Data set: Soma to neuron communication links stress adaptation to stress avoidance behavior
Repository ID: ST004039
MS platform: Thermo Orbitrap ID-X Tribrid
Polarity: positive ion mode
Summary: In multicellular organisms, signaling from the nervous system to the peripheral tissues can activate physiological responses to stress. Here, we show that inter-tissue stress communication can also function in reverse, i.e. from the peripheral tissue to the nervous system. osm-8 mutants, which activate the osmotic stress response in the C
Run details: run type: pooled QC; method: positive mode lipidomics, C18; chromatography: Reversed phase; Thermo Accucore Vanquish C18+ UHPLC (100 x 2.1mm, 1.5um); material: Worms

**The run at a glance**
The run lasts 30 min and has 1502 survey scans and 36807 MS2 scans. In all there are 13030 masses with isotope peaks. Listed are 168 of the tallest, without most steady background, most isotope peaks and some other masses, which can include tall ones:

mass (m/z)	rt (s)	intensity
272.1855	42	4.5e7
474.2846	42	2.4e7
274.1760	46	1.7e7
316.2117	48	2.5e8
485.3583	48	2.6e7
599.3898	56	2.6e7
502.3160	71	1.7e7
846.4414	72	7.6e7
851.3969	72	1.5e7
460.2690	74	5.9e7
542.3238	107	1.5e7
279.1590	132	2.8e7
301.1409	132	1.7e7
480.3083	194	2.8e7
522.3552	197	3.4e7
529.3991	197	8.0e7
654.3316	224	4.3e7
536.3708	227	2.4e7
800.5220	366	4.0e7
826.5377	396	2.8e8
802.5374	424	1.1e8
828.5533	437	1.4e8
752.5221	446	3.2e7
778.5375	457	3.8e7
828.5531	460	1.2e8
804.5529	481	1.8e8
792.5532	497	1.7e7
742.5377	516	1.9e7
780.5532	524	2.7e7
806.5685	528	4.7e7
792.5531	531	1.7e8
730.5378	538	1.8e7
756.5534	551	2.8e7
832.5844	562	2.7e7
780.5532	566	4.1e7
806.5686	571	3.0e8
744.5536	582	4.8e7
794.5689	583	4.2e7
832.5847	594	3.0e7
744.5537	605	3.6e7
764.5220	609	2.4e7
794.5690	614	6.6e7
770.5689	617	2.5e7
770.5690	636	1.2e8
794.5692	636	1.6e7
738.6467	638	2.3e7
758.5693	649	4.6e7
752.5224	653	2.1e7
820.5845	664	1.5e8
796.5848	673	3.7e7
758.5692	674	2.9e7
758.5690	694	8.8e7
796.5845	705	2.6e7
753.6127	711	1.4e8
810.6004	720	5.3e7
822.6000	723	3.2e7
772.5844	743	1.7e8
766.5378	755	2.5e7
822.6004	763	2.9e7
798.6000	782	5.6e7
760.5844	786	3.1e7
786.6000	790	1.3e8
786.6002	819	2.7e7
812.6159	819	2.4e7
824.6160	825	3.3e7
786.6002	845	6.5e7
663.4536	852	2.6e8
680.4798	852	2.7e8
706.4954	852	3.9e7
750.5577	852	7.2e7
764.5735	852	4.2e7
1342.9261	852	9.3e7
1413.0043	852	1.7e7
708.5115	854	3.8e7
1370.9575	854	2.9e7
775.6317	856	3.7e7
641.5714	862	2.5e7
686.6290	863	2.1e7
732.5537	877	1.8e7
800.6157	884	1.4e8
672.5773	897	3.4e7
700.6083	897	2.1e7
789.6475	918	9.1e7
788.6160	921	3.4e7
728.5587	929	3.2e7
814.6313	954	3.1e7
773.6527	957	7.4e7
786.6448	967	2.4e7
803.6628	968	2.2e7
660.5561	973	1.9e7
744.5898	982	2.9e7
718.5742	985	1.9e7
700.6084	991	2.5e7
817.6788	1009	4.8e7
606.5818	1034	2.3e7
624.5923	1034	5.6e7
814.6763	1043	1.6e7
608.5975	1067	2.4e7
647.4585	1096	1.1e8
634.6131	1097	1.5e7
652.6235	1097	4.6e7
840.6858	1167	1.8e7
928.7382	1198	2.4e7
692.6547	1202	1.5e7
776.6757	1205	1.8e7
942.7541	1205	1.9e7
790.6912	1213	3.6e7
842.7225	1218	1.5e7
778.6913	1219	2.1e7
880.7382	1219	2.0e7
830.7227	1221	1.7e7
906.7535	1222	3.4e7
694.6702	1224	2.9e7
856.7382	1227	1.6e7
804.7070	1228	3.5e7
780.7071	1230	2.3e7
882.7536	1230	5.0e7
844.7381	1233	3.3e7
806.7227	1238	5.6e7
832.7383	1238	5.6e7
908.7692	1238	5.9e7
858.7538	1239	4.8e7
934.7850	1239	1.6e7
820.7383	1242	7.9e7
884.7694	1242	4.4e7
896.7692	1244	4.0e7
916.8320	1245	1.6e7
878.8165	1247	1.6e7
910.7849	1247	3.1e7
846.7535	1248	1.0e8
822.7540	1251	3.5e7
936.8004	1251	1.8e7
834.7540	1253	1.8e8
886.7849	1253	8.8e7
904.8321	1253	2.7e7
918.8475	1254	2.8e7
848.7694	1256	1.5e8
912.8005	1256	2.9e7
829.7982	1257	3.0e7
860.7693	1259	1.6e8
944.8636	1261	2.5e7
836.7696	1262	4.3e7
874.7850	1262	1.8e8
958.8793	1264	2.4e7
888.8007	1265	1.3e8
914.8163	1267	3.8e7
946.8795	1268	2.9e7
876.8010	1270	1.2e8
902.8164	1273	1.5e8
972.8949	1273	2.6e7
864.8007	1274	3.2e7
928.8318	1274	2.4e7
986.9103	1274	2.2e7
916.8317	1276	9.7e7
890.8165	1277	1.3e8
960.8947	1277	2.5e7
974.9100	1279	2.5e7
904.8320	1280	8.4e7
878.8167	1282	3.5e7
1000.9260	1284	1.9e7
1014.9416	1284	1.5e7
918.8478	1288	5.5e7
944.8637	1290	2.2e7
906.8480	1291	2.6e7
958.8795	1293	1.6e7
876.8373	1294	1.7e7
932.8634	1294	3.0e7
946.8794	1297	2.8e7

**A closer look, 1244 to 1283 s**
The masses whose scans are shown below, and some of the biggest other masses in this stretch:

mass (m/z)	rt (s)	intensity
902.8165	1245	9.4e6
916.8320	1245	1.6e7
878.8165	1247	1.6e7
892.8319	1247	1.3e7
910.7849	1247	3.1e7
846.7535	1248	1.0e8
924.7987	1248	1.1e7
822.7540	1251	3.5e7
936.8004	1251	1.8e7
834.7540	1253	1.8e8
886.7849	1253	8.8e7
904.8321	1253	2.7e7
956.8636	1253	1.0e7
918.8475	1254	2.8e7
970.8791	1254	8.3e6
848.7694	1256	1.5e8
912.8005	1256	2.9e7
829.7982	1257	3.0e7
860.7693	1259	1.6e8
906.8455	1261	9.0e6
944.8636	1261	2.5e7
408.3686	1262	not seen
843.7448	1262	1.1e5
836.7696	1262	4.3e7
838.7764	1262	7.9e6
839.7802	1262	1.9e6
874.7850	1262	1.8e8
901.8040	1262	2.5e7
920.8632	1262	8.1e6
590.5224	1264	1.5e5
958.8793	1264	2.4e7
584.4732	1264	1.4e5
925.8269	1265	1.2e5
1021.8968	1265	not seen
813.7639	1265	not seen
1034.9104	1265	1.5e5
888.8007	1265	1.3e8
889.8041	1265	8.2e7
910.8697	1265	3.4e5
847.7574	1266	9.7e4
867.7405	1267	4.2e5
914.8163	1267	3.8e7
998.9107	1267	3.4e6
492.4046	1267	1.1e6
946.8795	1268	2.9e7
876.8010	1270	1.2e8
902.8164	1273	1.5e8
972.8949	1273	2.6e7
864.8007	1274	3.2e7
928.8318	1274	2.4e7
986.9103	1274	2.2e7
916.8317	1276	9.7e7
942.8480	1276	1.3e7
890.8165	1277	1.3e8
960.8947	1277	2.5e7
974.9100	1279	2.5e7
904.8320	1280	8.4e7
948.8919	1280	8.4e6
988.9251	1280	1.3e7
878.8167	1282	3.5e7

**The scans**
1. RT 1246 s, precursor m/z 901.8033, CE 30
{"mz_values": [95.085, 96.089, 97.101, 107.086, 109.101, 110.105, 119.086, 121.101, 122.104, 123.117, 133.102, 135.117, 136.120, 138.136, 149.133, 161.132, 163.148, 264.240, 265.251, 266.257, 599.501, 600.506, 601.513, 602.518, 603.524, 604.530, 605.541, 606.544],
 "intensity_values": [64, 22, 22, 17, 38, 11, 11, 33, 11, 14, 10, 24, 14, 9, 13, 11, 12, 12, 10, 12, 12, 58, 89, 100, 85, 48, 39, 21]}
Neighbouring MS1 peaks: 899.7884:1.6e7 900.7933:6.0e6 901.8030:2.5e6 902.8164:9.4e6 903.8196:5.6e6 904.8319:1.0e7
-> Small ions: 121.101 C9H13+, 109.101 C8H13+, 107.086 C8H11+, 97.101 C7H13+, 95.085 C7H11+.

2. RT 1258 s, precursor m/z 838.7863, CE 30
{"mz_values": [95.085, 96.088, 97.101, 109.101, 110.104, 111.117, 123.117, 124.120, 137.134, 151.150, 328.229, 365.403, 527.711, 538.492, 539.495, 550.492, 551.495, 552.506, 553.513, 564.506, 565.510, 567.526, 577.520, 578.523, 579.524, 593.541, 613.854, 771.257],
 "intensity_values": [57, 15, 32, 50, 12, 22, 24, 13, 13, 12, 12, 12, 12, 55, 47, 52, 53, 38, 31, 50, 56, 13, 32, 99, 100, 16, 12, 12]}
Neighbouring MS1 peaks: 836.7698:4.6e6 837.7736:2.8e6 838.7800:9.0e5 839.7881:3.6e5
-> The ion is C52H104NO6+.

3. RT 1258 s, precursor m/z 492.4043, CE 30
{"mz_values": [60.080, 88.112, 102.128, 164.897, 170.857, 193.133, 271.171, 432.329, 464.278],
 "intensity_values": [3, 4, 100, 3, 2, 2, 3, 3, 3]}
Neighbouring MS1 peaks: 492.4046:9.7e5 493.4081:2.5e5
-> Best ion formula, uncertain: C30H54NO4+.

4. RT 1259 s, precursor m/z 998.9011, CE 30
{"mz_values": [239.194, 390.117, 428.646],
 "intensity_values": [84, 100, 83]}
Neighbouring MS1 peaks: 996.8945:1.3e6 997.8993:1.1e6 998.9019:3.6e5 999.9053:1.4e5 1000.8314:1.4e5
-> Best ion formula, uncertain: C64H118NO6+. What was isolated is the M+2 isotope of that ion.

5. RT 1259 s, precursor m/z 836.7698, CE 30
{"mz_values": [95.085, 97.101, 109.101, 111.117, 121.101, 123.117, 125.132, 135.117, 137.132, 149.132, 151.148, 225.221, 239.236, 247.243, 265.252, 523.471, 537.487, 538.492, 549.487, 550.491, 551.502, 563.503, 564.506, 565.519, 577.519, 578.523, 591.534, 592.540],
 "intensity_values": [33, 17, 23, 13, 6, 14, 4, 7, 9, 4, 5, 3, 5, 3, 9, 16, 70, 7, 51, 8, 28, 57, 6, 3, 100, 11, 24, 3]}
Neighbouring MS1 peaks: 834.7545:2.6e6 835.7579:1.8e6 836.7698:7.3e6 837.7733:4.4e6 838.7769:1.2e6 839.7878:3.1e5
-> Lipid: TG 49:1 (C52H98O6, [M+NH4]+). Only the total of carbons and double bonds is known.

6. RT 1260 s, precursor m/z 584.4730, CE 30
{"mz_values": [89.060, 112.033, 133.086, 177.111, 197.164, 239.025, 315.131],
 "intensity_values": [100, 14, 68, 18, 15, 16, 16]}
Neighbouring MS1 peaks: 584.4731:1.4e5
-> Tentatively CCCCCCCCCCCCCCOCCOCCOCCOCCOCCOCCOCCOCCO or a related isomer (C30H62O9, [M+NH4]+). Likely class: Organooxygen compounds.

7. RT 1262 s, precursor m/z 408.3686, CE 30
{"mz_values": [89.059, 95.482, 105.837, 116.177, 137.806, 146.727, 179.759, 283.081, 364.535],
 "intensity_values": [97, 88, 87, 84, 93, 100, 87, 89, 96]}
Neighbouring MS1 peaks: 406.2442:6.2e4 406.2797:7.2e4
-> Best ion formula, uncertain: C22H50NO5+. A better scan would help confirm this. Much of the strong signal is not assigned to this ion.

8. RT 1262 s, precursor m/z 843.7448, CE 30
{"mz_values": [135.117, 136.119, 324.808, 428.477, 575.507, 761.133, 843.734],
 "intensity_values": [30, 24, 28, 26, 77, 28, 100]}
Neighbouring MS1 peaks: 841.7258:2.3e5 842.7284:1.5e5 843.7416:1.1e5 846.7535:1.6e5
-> Best ion formula, uncertain: C54H99O6+. A better scan would help confirm this.

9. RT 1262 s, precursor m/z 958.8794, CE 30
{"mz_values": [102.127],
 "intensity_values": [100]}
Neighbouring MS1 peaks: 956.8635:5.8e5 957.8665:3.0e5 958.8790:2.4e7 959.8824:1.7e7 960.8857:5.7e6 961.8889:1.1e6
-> Best ion formula, uncertain: C61H116NO6+.

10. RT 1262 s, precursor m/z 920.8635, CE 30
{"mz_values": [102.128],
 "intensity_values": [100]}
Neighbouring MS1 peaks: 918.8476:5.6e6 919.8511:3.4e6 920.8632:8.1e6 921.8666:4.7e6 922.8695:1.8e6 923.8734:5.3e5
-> The ion is C58H114NO6+. A better scan would help confirm this.

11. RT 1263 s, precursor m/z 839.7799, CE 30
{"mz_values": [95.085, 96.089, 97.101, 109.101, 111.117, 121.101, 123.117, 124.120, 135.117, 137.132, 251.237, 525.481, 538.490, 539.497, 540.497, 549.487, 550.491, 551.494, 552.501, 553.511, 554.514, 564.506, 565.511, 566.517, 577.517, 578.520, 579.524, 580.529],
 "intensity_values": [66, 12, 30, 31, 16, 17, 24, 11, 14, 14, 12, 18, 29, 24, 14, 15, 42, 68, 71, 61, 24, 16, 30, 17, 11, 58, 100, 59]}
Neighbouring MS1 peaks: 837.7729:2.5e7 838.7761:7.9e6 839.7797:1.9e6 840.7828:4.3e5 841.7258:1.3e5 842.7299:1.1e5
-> The ion is C51H103N2O6+. Another ion of the same compound would help confirm this.

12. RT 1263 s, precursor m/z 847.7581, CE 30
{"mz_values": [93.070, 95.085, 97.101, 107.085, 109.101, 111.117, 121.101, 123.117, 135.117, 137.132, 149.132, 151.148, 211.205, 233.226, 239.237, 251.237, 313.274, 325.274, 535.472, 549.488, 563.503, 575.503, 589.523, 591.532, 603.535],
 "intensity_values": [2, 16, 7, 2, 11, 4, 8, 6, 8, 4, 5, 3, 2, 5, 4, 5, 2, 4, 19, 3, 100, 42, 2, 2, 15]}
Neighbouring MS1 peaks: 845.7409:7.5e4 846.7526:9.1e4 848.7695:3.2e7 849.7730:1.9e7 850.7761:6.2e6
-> Best ion formula, uncertain: C53H100NO6+. What was isolated is the M+1 isotope of that ion.

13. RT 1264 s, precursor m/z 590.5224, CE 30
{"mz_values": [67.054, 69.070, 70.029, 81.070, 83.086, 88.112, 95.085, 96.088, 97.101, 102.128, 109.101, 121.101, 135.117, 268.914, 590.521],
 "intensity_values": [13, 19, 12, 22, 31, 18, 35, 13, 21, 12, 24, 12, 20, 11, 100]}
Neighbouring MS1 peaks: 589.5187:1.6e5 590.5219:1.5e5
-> Best ion formula, uncertain: C38H69O4+.

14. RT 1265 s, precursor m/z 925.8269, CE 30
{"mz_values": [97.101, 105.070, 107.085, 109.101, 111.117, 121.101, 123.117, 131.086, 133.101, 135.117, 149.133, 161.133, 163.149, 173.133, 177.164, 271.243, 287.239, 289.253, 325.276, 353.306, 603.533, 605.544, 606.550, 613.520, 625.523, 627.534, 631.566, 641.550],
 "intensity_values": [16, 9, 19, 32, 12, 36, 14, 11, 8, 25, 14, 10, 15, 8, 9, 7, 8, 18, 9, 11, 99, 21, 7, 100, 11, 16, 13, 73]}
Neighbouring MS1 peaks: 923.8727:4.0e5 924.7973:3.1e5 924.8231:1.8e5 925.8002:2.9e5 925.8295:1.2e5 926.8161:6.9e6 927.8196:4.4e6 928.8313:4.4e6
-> Small ions: 135.117 C10H15+, 121.101 C9H13+, 109.101 C8H13+, 107.085 C8H11+, 97.101 C7H13+. The spectrum may be mixed.

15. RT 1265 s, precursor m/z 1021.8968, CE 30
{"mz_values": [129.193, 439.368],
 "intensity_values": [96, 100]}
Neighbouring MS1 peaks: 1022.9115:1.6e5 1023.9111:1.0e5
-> Best ion formula, uncertain: C66H118NO6+. What was isolated is the M+1 isotope of that ion.

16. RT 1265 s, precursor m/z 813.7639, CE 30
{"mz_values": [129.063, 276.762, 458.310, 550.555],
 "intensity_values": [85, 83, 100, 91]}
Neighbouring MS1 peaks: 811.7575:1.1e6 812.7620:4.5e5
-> Best ion formula, uncertain: C49H101N2O6+. Another ion of the same compound would help confirm this. Much of the strong signal is not assigned to this ion.

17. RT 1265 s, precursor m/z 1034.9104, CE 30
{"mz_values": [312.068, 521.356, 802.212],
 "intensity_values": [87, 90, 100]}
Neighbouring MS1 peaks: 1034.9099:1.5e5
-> Best ion formula, uncertain: C67H120NO6+. A better scan would help confirm this. Much of the strong signal is not assigned to this ion.

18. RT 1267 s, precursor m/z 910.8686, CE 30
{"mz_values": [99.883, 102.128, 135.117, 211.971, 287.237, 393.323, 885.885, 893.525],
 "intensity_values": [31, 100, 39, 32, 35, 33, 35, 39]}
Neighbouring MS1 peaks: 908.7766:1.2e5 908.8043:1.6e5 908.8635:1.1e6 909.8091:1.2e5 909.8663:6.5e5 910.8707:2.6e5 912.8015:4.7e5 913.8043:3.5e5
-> Best ion formula, uncertain: C57H114NO6+. What was isolated is the M+2 isotope of that ion.

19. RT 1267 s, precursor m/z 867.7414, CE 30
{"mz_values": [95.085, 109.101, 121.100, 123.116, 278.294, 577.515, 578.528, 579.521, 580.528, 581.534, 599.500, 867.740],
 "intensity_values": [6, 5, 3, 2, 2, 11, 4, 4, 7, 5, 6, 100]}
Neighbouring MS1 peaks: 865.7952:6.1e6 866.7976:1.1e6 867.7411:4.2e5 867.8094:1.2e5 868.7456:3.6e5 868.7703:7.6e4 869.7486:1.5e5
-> Best ion formula, uncertain: C54H100NaO6+. Likely class: Glycerolipids.

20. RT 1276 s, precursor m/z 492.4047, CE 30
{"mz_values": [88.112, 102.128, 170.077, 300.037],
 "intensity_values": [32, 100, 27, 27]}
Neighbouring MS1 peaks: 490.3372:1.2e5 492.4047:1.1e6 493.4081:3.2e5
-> Best ion formula, uncertain: C30H54NO4+.

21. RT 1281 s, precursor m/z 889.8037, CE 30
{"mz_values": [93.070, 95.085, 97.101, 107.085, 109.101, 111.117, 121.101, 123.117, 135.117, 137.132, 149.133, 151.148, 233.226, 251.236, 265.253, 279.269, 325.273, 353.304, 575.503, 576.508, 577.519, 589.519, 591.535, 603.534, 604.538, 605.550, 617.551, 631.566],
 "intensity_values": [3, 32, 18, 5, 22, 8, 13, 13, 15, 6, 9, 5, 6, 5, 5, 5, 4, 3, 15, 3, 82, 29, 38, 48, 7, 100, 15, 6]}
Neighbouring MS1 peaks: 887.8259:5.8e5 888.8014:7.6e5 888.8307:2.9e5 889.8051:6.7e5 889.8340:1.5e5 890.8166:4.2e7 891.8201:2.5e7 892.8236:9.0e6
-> Best ion formula, uncertain: C56H106NO6+.

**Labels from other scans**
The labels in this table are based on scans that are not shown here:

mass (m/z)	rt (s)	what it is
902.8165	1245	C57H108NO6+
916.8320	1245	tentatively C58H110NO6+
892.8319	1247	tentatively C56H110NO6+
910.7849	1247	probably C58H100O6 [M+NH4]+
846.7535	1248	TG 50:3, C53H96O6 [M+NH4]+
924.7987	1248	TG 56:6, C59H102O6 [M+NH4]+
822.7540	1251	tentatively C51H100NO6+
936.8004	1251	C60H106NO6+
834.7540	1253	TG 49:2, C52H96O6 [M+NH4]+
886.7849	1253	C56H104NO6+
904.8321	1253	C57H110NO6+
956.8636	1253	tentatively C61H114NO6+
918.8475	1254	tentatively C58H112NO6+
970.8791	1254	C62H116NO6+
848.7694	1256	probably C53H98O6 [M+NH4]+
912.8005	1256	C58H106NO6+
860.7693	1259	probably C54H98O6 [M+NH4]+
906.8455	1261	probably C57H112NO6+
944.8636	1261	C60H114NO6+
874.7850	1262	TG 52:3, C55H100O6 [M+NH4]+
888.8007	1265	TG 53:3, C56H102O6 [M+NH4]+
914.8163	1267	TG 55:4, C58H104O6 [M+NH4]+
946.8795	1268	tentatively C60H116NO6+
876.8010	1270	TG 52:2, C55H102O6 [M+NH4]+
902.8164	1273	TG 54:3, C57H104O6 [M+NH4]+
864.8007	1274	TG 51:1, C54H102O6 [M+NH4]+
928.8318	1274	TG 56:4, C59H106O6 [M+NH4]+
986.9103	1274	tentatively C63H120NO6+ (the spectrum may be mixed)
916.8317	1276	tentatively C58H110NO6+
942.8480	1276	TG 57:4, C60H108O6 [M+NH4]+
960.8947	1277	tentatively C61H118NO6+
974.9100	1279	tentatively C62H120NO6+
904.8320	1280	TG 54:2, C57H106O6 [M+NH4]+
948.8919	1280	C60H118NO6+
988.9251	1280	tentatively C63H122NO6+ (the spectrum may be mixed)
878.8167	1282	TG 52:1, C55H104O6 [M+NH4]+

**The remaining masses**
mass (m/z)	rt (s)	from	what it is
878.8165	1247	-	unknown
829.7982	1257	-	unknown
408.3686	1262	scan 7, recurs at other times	tentatively C22H50NO5+ (the spectrum may be mixed) (not in the survey scan, so doubtful) (perhaps background, or a peak's tail)
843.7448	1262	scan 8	tentatively C54H99O6+
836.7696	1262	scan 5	TG 49:1, C52H98O6 [M+NH4]+
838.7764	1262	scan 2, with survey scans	probably an isotope peak of 836.7696, and not the ion that its scan alone suggests
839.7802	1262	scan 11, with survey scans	probably an isotope peak of 836.7696, and not the ion that its scan alone suggests
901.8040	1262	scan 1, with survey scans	probably an isotope peak of 900.8005
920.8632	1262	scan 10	probably C58H114NO6+
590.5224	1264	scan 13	perhaps an isotope peak of C38H69O4+
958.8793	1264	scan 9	tentatively C61H116NO6+
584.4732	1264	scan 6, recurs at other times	tentatively CCCCCCCCCCCCCCOCCOCCOCCOCCOCCOCCOCCOCCO or an isomer, C30H62O9 [M+NH4]+, usually a lab contaminant (perhaps background, or a peak's tail)
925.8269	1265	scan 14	unknown
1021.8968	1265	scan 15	perhaps an isotope peak of C66H118NO6+ (not in the survey scan, so doubtful)
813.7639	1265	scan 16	tentatively C49H101N2O6+ (the spectrum may be mixed) (not in the survey scan, so doubtful)
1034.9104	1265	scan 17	tentatively C67H120NO6+ (the spectrum may be mixed)
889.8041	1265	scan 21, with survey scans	probably an isotope peak of 888.8007
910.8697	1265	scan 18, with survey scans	probably an isotope peak of 909.8646
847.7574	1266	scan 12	perhaps an isotope peak of C53H100NO6+
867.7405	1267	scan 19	tentatively C54H100NaO6+
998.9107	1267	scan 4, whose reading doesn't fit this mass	unknown
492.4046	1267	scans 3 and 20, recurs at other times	tentatively C30H54NO4+ (perhaps background, or a peak's tail)
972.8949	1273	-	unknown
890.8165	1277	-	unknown